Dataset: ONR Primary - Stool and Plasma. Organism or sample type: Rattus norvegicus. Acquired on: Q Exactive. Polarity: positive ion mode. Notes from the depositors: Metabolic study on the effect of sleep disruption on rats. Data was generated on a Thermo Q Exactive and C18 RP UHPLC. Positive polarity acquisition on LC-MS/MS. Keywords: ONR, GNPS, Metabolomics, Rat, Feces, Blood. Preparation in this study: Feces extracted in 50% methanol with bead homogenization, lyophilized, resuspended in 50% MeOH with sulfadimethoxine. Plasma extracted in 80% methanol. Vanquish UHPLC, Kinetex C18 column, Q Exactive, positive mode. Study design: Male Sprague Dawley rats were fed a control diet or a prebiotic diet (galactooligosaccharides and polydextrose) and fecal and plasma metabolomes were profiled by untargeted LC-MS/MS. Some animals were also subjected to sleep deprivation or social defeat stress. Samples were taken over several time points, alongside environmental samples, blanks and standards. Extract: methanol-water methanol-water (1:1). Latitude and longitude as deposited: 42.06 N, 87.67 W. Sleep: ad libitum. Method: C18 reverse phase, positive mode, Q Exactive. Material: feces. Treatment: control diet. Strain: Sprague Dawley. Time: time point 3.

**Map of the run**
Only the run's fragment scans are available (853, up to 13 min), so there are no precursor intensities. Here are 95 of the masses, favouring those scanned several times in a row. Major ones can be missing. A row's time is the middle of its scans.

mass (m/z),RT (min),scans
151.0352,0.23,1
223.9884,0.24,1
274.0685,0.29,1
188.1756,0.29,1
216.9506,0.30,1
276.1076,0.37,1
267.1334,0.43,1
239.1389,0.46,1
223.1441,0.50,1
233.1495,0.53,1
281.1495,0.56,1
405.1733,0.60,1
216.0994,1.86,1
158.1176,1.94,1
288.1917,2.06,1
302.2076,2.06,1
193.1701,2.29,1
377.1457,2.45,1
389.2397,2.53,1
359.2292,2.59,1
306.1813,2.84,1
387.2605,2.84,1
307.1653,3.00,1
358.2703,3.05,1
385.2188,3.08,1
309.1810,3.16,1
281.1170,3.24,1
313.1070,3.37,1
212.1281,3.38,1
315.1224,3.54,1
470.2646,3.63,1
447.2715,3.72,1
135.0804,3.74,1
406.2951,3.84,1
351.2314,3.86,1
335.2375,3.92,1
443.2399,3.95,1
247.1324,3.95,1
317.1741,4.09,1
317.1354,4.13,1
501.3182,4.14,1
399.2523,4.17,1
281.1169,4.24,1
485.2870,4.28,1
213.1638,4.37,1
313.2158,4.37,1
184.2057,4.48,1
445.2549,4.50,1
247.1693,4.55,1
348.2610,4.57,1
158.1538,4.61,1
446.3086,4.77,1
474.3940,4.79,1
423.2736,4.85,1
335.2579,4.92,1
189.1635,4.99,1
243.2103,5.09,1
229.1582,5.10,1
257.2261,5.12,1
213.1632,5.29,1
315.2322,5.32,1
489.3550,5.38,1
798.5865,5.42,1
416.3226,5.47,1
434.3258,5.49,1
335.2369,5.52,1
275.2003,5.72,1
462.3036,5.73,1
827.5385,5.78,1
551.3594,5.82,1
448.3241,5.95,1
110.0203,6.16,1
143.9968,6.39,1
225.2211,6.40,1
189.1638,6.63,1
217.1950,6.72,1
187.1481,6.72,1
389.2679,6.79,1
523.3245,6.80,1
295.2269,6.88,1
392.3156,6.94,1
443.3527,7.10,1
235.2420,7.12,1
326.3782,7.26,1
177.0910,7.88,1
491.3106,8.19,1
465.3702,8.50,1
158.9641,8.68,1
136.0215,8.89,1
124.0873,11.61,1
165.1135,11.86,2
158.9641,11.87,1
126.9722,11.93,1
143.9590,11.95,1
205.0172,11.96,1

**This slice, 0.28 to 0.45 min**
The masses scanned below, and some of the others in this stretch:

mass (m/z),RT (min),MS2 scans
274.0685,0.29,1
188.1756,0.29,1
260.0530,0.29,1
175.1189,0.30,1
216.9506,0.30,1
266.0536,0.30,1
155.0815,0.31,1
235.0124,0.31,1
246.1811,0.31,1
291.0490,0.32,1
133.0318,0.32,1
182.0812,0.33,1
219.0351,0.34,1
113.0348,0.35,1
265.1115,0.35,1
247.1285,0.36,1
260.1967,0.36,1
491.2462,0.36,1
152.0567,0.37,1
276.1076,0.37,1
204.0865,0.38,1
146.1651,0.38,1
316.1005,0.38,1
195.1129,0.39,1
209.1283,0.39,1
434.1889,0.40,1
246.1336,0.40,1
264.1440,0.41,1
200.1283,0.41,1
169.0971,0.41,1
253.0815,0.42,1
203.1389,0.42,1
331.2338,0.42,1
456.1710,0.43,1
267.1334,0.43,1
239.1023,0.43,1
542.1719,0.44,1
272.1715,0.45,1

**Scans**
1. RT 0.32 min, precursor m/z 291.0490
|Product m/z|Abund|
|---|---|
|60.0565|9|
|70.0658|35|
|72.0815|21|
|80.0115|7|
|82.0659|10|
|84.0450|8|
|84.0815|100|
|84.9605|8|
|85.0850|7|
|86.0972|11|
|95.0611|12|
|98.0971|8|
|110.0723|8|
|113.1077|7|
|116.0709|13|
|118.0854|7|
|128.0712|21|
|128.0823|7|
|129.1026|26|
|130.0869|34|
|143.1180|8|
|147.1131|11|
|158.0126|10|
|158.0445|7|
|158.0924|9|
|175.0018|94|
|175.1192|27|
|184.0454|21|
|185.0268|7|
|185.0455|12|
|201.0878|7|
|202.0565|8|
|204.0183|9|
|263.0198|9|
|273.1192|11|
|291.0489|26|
Tentative composition C10H12KN4O4+. This ion alone may not settle the call.
Peaks:
291.0489 precursor
185.0455 C9H5N4O+
175.0018 C5H4KN4O+
158.0445 C6H8NO4+
158.0126 C6H5KN3+
128.0823 C5H10N3O+
128.0712 C6H10NO2+
116.0709 C5H10NO2+
110.0723 C5H8N3+
95.0611 C5H7N2+
84.0815 C5H10N+
84.0450 C4H6NO+
82.0659 C5H8N+
72.0815 C4H10N+
70.0658 C4H8N+

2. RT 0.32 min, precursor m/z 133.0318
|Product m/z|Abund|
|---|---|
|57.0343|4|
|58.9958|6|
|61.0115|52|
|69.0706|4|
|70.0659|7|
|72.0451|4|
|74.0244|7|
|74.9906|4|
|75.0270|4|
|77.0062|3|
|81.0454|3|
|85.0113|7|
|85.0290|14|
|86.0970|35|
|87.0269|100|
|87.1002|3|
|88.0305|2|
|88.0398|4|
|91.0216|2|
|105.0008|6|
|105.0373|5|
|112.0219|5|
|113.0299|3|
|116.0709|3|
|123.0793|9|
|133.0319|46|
Precursor loses CH2O2 to 87.0269, CH4S to 85.0290. By mass alone: 85.0290 C4H5O2+. No confident formula. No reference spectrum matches.

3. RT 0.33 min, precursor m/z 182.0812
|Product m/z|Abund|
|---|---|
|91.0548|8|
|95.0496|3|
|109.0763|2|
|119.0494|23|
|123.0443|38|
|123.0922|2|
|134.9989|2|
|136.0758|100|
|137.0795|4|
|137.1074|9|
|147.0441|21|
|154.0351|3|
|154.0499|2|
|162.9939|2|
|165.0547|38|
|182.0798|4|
Tyrosine, C9H11NO3, [M+H]+, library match (level 2). SMILES NC(Cc1ccc(O)cc1)C(=O)O.
Peaks:
182.0798 precursor
165.0547 C9H9O3+ loss of NH3
147.0441 C9H7O2+ loss of H2O + NH3
136.0758 C8H10NO+ loss of CH2O2
123.0443 C7H7O2+ loss of C2H5NO
119.0494 C8H7O+ loss of CH5NO2
95.0496 C6H7O+ loss of C3H5NO2
91.0548 C7H7+ loss of C2H5NO3

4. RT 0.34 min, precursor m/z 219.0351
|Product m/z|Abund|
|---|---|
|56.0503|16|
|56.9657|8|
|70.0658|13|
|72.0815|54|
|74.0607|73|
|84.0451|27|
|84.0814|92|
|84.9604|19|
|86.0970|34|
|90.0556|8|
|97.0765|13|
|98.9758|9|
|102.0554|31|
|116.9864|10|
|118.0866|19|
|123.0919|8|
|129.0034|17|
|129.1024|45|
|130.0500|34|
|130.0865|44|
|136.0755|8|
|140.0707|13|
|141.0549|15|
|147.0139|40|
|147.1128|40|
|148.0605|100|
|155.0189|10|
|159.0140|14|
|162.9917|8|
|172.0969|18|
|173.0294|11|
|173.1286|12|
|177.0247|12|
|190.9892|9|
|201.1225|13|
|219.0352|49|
Precursor loses C2H2O to 177.0247, CH2O2 to 173.0294, C2H4O2 to 159.0140. No confident formula. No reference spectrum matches.

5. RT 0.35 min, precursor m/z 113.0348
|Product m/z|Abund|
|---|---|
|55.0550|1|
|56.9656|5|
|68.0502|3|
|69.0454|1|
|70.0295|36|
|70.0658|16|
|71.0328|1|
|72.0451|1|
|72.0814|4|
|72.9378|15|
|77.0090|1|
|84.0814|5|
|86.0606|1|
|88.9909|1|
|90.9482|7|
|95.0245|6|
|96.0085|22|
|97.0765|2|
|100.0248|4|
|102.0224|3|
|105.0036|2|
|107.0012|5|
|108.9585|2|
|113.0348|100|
[M+H]+ of C4H4N2O2, probably Uracil, O=c1cc[nH]c(=O)[nH]1.
Ranked candidates for C4H4N2O2 [M+H]+:
Uracil, O=c1cc[nH]c(=O)[nH]1, p=76%
other, p=24%
Peaks:
113.0348 precursor
96.0085 C4H2NO2+ loss of NH3
95.0245 C4H3N2O+ loss of H2O
70.0295 C3H4NO+ loss of HNCO

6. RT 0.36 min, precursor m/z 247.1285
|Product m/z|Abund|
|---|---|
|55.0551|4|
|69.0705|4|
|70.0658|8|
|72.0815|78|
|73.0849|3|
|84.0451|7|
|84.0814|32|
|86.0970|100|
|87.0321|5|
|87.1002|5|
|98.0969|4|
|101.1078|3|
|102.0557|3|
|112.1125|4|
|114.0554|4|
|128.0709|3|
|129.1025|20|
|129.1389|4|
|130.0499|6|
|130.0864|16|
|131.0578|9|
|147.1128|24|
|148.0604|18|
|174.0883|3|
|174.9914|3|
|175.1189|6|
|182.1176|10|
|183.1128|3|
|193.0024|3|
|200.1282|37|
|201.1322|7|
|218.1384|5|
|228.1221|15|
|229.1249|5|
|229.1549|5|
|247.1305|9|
Tentatively aspartylleucine, CC(C)CC(NC(=O)C(N)CC(=O)O)C(=O)O or a related isomer (C10H18N2O5, [M+H]+). Likely class: Carboxylic acids and derivatives.
Peaks:
247.1305 precursor
148.0604 C5H10NO4+ loss of C5H9NO
147.1128 C6H15N2O2+
130.0864 C6H12NO2+
130.0499 C5H8NO3+
129.1025 C6H13N2O+
114.0554 C5H8NO2+
112.1125 C7H14N+
86.0970 C5H12N+
84.0814 C5H10N+
84.0451 C4H6NO+
72.0815 C4H10N+
70.0658 C4H8N+
55.0551 C4H7+

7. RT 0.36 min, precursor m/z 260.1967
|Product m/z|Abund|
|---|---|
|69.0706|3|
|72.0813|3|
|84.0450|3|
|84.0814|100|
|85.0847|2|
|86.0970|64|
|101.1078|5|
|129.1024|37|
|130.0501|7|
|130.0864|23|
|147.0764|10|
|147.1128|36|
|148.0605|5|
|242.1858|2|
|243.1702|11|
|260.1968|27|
H-Lys-Leu-OH, CC(C)CC(NC(=O)C(N)CCCCN)C(=O)O or a close isomer (C12H25N3O3, [M+H]+).
Ranked candidates for C12H25N3O3 [M+H]+:
H-Lys-Leu-OH, CC(C)CC(NC(=O)C(N)CCCCN)C(=O)O, p=41%
Lysyl-Isoleucine, CCC(C)C(NC(=O)C(N)CCCCN)C(=O)O, p=4%
other, p=55%
Peaks:
260.1968 precursor
243.1702 C12H23N2O3+ loss of NH3
147.1128 C6H15N2O2+
147.0764 C5H11N2O3+
130.0864 C6H12NO2+
130.0501 C5H8NO3+
129.1024 C6H13N2O+
101.1078 C5H13N2+
86.0970 C5H12N+
84.0814 C5H10N+

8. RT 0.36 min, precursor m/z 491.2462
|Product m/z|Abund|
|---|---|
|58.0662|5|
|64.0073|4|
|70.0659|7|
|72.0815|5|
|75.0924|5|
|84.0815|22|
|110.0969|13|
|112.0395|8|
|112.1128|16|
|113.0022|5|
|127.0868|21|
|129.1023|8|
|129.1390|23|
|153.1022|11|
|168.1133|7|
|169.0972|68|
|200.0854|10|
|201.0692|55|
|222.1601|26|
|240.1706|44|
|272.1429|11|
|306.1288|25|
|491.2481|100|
By mass alone: 168.1133 C8H14N3O+, 129.1390 C7H17N2+, 129.1023 C6H13N2O+, 127.0868 C6H11N2O+, 112.1128 C7H14N+, 112.0395 C5H6NO2+, 110.0969 C7H12N+, 84.0815 C5H10N+, 75.0924 C3H11N2+, 72.0815 C4H10N+, 70.0659 C4H8N+. No confident formula. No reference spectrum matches.

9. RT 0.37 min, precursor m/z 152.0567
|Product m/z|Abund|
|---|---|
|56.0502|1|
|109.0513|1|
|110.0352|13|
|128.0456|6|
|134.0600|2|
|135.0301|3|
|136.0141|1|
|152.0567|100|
Ion formula C5H6N5O+; adduct and structure open. Likely class: Imidazopyrimidines.
Peaks:
152.0567 precursor
135.0301 C5H3N4O+ loss of NH3
110.0352 C4H4N3O+ loss of CH2N2
109.0513 C4H5N4+ loss of HNCO

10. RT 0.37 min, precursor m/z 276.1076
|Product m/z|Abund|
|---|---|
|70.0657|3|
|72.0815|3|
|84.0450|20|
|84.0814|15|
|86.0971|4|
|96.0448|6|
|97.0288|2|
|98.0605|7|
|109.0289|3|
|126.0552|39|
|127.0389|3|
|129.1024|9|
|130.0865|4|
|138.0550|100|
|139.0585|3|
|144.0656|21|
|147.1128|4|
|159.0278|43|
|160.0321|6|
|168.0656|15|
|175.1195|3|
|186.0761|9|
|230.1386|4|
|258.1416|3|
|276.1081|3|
[M+H-H2O]+ of C11H19NO8, probably N-Acetylmuramic Acid, CC(=O)NC1C(O)OC(CO)C(O)C1OC(C)C(=O)O. Likely class: Organooxygen compounds.
Ranked candidates:
N-Acetylmuramic Acid, CC(=O)NC1C(O)OC(CO)C(O)C1OC(C)C(=O)O as [M+H-H2O]+, p=72%
CC(O)=NC1C2OCC(O2)C(O)C1OC(C)C(=O)O as [M+H]+, p=17%
other, p=11%
Peaks:
276.1081 precursor
186.0761 C8H12NO4+ loss of C3H6O3
168.0656 C8H10NO3+
144.0656 C6H10NO3+
138.0550 C7H8NO2+
130.0865 C6H12NO2+
126.0552 C6H8NO2+
98.0605 C5H8NO+
96.0448 C5H6NO+
86.0971 C5H12N+
84.0814 C5H10N+
84.0450 C4H6NO+

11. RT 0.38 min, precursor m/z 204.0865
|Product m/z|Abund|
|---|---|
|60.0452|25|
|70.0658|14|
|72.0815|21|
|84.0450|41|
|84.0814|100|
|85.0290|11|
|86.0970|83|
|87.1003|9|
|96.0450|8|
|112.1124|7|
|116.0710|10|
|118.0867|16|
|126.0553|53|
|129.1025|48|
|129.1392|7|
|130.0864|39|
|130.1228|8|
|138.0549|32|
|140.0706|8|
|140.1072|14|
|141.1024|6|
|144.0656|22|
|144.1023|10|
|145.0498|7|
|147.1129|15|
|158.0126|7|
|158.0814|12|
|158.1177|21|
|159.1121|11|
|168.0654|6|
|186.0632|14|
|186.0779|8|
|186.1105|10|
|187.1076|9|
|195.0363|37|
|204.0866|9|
Ion formula C8H14NO5+; adduct and structure open.
Peaks:
204.0866 precursor
168.0654 C8H10NO3+ loss of 2 H2O
158.0814 C7H12NO3+ loss of CH2O2
145.0498 C6H9O4+ loss of C2H5NO
144.0656 C6H10NO3+ loss of C2H4O2
140.0706 C7H10NO2+ loss of CH2O2 + H2O
138.0549 C7H8NO2+
130.0864 C6H12NO2+ loss of C2H2O3
126.0553 C6H8NO2+ loss of C2H6O3
118.0867 C5H12NO2+ loss of C3H2O3
116.0710 C5H10NO2+ loss of C3H4O3
96.0450 C5H6NO+
86.0970 C5H12N+
85.0290 C4H5O2+
84.0814 C5H10N+
84.0450 C4H6NO+
72.0815 C4H10N+
70.0658 C4H8N+
60.0452 C2H6NO+

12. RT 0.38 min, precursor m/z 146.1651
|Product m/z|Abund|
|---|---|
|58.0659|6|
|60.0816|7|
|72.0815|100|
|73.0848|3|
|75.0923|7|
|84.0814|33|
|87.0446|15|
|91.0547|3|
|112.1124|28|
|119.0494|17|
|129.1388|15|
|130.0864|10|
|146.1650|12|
[M+H]+ of spermidine (C7H19N3); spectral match. NCCCCNCCCN.
Peaks:
146.1650 precursor
129.1388 C7H17N2+ loss of NH3
75.0923 C3H11N2+ loss of C4H9N
72.0815 C4H10N+ (piece *CCCCN)
58.0659 C3H8N+ loss of C4H12N2

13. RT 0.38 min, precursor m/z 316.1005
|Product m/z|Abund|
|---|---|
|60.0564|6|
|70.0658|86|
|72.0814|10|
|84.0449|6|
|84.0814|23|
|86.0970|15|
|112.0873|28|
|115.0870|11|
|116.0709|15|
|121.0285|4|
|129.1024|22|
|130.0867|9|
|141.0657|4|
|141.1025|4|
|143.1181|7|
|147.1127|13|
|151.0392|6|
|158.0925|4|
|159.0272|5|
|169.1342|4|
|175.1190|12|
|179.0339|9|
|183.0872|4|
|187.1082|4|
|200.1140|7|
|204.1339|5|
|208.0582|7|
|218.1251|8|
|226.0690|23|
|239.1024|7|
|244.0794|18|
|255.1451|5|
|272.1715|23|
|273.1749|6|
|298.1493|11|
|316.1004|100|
Tentatively N-Acetylmuramic Acid, CC(=O)NC1C(O)OC(CO)C(O)C1OC(C)C(=O)O or a related isomer (C11H19NO8, [M+Na]+).
Ranked candidates for C11H19NO8 [M+Na]+:
N-Acetylmuramic Acid, CC(=O)NC1C(O)OC(CO)C(O)C1OC(C)C(=O)O, p=69%
other, p=31%
Peaks:
316.1004 precursor
244.0794 C8H15NNaO6+ loss of C3H4O2
226.0690 C8H13NNaO5+ loss of C3H6O3
208.0582 C8H11NNaO4+
183.0872 C6H15O6+
179.0339 C9H7O4+
159.0272 C4H8NaO5+
151.0392 C8H7O3+
130.0867 C6H12NO2+
121.0285 C7H5O2+
116.0709 C5H10NO2+
86.0970 C5H12N+
84.0814 C5H10N+
84.0449 C4H6NO+
72.0814 C4H10N+
70.0658 C4H8N+

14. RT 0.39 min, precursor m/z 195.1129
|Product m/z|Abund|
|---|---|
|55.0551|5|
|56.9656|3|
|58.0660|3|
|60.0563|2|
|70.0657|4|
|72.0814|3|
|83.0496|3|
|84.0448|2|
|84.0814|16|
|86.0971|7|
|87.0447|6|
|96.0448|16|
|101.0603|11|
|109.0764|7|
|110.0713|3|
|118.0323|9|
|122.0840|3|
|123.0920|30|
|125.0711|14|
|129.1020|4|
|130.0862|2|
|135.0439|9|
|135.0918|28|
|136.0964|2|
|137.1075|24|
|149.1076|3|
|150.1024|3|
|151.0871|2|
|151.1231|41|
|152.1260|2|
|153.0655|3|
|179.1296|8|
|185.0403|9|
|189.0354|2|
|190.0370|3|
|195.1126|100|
Ion formula C10H15N2O2+; adduct and structure open.
Peaks:
195.1126 precursor
153.0655 C7H9N2O2+ loss of C3H6
151.1231 C9H15N2+ loss of CO2
151.0871 C8H11N2O+ loss of C2H4O
149.1076 C9H13N2+ loss of CH2O2
137.1075 C8H13N2+ loss of C2H2O2
135.0918 C8H11N2+ loss of C2H4O2
135.0439 C8H7O2+ loss of C2H8N2
130.0862 C6H12NO2+ loss of C4H3N
129.1020 C6H13N2O+ loss of C4H2O
125.0711 C6H9N2O+ loss of C4H6O
123.0920 C7H11N2+ loss of C3H4O2
109.0764 C6H9N2+ loss of C4H6O2
101.0603 C5H9O2+ loss of C5H6N2
96.0448 C5H6NO+ loss of C5H9NO
87.0447 C4H7O2+
86.0971 C5H12N+
84.0814 C5H10N+
84.0448 C4H6NO+
83.0496 C5H7O+
72.0814 C4H10N+
70.0657 C4H8N+
58.0660 C3H8N+
55.0551 C4H7+

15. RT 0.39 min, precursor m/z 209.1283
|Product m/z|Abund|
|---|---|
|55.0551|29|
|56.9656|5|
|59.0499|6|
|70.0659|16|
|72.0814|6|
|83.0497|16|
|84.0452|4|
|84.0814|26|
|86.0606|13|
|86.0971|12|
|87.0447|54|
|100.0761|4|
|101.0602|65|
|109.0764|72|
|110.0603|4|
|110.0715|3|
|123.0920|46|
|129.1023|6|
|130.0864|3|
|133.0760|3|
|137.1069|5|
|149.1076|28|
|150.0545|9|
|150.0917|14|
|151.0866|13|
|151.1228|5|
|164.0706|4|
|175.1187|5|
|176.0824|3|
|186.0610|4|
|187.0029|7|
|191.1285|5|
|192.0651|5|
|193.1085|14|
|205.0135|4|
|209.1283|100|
Ion formula C11H17N2O2+; adduct and structure open.
Peaks:
209.1283 precursor
164.0706 C9H10NO2+ loss of C2H7N
151.1228 C9H15N2+ loss of C2H2O2
151.0866 C8H11N2O+ loss of C3H6O
150.0917 C9H12NO+ loss of C2H5NO
150.0545 C8H8NO2+ loss of C3H9N
149.1076 C9H13N2+ loss of C2H4O2
137.1069 C8H13N2+ loss of C3H4O2
133.0760 C8H9N2+ loss of C3H8O2
130.0864 C6H12NO2+ loss of C5H5N
129.1023 C6H13N2O+ loss of C5H4O
123.0920 C7H11N2+ loss of C4H6O2
110.0603 C6H8NO+ loss of C5H9NO
109.0764 C6H9N2+
101.0602 C5H9O2+
100.0761 C5H10NO+
87.0447 C4H7O2+
86.0971 C5H12N+
86.0606 C4H8NO+
84.0814 C5H10N+
84.0452 C4H6NO+
83.0497 C5H7O+
72.0814 C4H10N+
70.0659 C4H8N+
59.0499 C3H7O+
55.0551 C4H7+

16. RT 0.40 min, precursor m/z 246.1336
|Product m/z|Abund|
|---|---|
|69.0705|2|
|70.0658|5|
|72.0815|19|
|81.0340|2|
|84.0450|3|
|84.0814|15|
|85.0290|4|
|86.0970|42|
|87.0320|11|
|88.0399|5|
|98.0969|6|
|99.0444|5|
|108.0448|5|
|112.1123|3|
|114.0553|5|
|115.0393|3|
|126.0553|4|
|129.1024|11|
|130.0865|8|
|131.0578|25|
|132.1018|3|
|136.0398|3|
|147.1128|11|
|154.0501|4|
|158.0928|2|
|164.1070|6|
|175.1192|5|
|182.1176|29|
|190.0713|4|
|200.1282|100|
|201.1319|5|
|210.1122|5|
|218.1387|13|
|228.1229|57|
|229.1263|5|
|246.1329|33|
Ion formula C11H20NO5+; adduct and structure open. Likely class: Carboxylic acids and derivatives.
Peaks:
246.1329 precursor
228.1229 C11H18NO4+ loss of H2O
218.1387 C10H20NO4+ loss of CO
210.1122 C11H16NO3+ loss of 2 H2O
200.1282 C10H18NO3+ loss of CH2O2
190.0713 C7H12NO5+ loss of C4H8
182.1176 C10H16NO2+ loss of CH2O2 + H2O
164.1070 C10H14NO+
130.0865 C6H12NO2+
114.0553 C5H8NO2+
108.0448 C6H6NO+
99.0444 C5H7O2+
98.0969 C6H12N+
88.0399 C3H6NO2+
86.0970 C5H12N+
84.0814 C5H10N+
72.0815 C4H10N+
70.0658 C4H8N+

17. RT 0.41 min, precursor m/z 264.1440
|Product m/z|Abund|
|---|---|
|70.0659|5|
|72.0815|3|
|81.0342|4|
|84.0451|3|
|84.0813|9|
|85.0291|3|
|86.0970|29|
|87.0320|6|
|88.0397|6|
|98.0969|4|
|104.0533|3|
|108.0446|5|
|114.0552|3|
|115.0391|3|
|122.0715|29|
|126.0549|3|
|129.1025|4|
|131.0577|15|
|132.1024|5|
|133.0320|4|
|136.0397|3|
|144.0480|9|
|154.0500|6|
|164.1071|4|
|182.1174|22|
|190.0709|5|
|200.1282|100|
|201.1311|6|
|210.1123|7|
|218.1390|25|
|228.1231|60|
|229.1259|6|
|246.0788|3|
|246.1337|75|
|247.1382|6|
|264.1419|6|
Ion C11H22NO6+, likely [M+H]+ of C11H21NO6; structure open. Likely class: Carboxylic acids and derivatives.
Ranked candidates for C11H21NO6 [M+H]+:
CC(C)CC(NCC(=O)C(O)C(O)CO)C(=O)O, p=19%
CC(C)CC(NCC1(O)OCC(O)C1O)C(=O)O (in silico), p=6%
other, p=75%
Peaks:
264.1419 precursor
246.1337 C11H20NO5+ loss of H2O
228.1231 C11H18NO4+ loss of 2 H2O
218.1390 C10H20NO4+ loss of CH2O2
210.1123 C11H16NO3+ loss of 3 H2O
200.1282 C10H18NO3+ loss of CH2O2 + H2O
190.0709 C7H12NO5+ loss of C4H10O
182.1174 C10H16NO2+
164.1071 C10H14NO+
132.1024 C6H14NO2+
108.0446 C6H6NO+
98.0969 C6H12N+
88.0397 C3H6NO2+
86.0970 C5H12N+
84.0813 C5H10N+
81.0342 C5H5O+
70.0659 C4H8N+

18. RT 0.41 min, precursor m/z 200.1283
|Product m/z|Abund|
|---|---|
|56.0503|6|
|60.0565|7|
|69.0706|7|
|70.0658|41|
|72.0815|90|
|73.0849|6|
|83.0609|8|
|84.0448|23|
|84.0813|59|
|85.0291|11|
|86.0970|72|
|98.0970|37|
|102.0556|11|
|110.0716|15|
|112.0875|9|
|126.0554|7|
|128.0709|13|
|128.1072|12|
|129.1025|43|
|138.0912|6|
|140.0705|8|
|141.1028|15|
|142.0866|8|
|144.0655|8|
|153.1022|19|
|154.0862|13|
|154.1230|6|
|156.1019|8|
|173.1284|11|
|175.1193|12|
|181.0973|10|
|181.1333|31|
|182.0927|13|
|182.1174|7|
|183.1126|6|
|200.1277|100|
Ion formula C10H18NO3+; adduct and structure open.
Peaks:
200.1277 precursor
182.1174 C10H16NO2+ loss of H2O
156.1019 C8H14NO2+ loss of C2H4O
154.1230 C9H16NO+ loss of CH2O2
154.0862 C8H12NO2+ loss of C2H6O
144.0655 C6H10NO3+ loss of C4H8
142.0866 C7H12NO2+ loss of C3H6O
140.0705 C7H10NO2+ loss of C3H8O
138.0912 C8H12NO+ loss of C2H6O2
128.1072 C7H14NO+ loss of C3H4O2
128.0709 C6H10NO2+ loss of C4H8O
126.0554 C6H8NO2+ loss of C4H10O
102.0556 C4H8NO2+ loss of C6H10O
98.0970 C6H12N+
86.0970 C5H12N+
85.0291 C4H5O2+
84.0813 C5H10N+
84.0448 C4H6NO+
72.0815 C4H10N+
70.0658 C4H8N+
69.0706 C5H9+
56.0503 C3H6N+

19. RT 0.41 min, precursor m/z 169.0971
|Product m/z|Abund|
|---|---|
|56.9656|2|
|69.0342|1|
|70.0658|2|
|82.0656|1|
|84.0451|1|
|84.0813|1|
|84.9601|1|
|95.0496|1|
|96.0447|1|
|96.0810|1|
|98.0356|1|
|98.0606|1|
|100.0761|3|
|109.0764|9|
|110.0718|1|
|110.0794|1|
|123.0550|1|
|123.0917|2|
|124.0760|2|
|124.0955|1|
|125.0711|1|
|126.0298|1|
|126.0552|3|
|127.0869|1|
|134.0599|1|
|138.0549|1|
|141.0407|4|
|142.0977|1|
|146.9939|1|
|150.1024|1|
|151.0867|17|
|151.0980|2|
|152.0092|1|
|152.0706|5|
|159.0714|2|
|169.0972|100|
Ion formula C8H13N2O2+; adduct and structure open.
Peaks:
169.0972 precursor
152.0706 C8H10NO2+ loss of NH3
151.0867 C8H11N2O+ loss of H2O
138.0549 C7H8NO2+ loss of CH5N
134.0599 C8H8NO+ loss of H2O + NH3
126.0552 C6H8NO2+ loss of C2H5N
125.0711 C6H9N2O+ loss of C2H4O
124.0760 C7H10NO+ loss of CH3NO
123.0917 C7H11N2+ loss of CH2O2
109.0764 C6H9N2+ loss of C2H4O2
100.0761 C5H10NO+ loss of C3H3NO
98.0606 C5H8NO+ loss of C3H5NO
96.0810 C6H10N+ loss of C2H3NO2
96.0447 C5H6NO+ loss of C3H7NO
95.0496 C6H7O+ loss of C2H6N2O
84.0813 C5H10N+ loss of C3H3NO2
84.0451 C4H6NO+ loss of C4H7NO
70.0658 C4H8N+ loss of C4H5NO2
69.0342 C4H5O+

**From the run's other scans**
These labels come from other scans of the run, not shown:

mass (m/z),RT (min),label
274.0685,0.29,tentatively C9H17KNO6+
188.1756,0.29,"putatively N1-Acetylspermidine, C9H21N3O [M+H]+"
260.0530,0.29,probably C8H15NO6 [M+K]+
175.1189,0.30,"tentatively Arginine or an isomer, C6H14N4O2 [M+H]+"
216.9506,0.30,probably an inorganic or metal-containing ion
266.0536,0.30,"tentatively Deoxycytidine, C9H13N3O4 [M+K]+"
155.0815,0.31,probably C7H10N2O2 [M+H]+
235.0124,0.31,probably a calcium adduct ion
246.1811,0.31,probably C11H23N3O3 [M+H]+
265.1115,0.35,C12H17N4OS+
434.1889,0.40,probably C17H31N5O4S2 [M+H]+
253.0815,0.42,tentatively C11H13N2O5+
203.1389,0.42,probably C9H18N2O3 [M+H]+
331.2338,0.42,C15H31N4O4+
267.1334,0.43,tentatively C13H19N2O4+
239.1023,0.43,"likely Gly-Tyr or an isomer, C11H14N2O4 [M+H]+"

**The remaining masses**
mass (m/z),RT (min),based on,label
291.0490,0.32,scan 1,tentatively C10H12KN4O4+
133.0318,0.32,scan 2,unlabelled
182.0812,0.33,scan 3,"putatively Tyrosine, C9H11NO3 [M+H]+"
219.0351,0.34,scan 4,unlabelled
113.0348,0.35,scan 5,"likely Uracil, C4H4N2O2 [M+H]+"
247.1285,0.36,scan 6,"tentatively aspartylleucine or an isomer, C10H18N2O5 [M+H]+"
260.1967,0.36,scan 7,"H-Lys-Leu-OH or an isomer, C12H25N3O3 [M+H]+"
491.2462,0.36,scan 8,unlabelled
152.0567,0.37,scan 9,C5H6N5O+
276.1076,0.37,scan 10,"likely N-Acetylmuramic Acid, C11H19NO8 [M+H-H2O]+"
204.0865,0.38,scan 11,C8H14NO5+
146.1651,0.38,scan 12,"putatively spermidine, C7H19N3 [M+H]+"
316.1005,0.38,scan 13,"tentatively N-Acetylmuramic Acid or an isomer, C11H19NO8 [M+Na]+"
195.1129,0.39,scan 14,C10H15N2O2+
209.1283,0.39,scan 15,C11H17N2O2+
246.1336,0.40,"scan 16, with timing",probably [M+H-H2O]+ of the molecule that gives 264.1440 (C11H21NO6)
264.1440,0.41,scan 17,probably C11H21NO6 [M+H]+
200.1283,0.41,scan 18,C10H18NO3+
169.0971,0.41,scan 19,C8H13N2O2+
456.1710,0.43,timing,probably [M+Na]+ of the molecule that gives 434.1889 (C17H31N5O4S2)
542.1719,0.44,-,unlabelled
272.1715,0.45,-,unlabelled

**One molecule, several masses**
- At 0.40 min, 2 masses probably come from one molecule, C17H31N5O4S2: 434.1889 [M+H]+ and 456.1710 [M+Na]+.
- At 0.41 min, 2 masses probably come from one molecule, C11H21NO6: 264.1440 [M+H]+ and 246.1336 [M+H-H2O]+.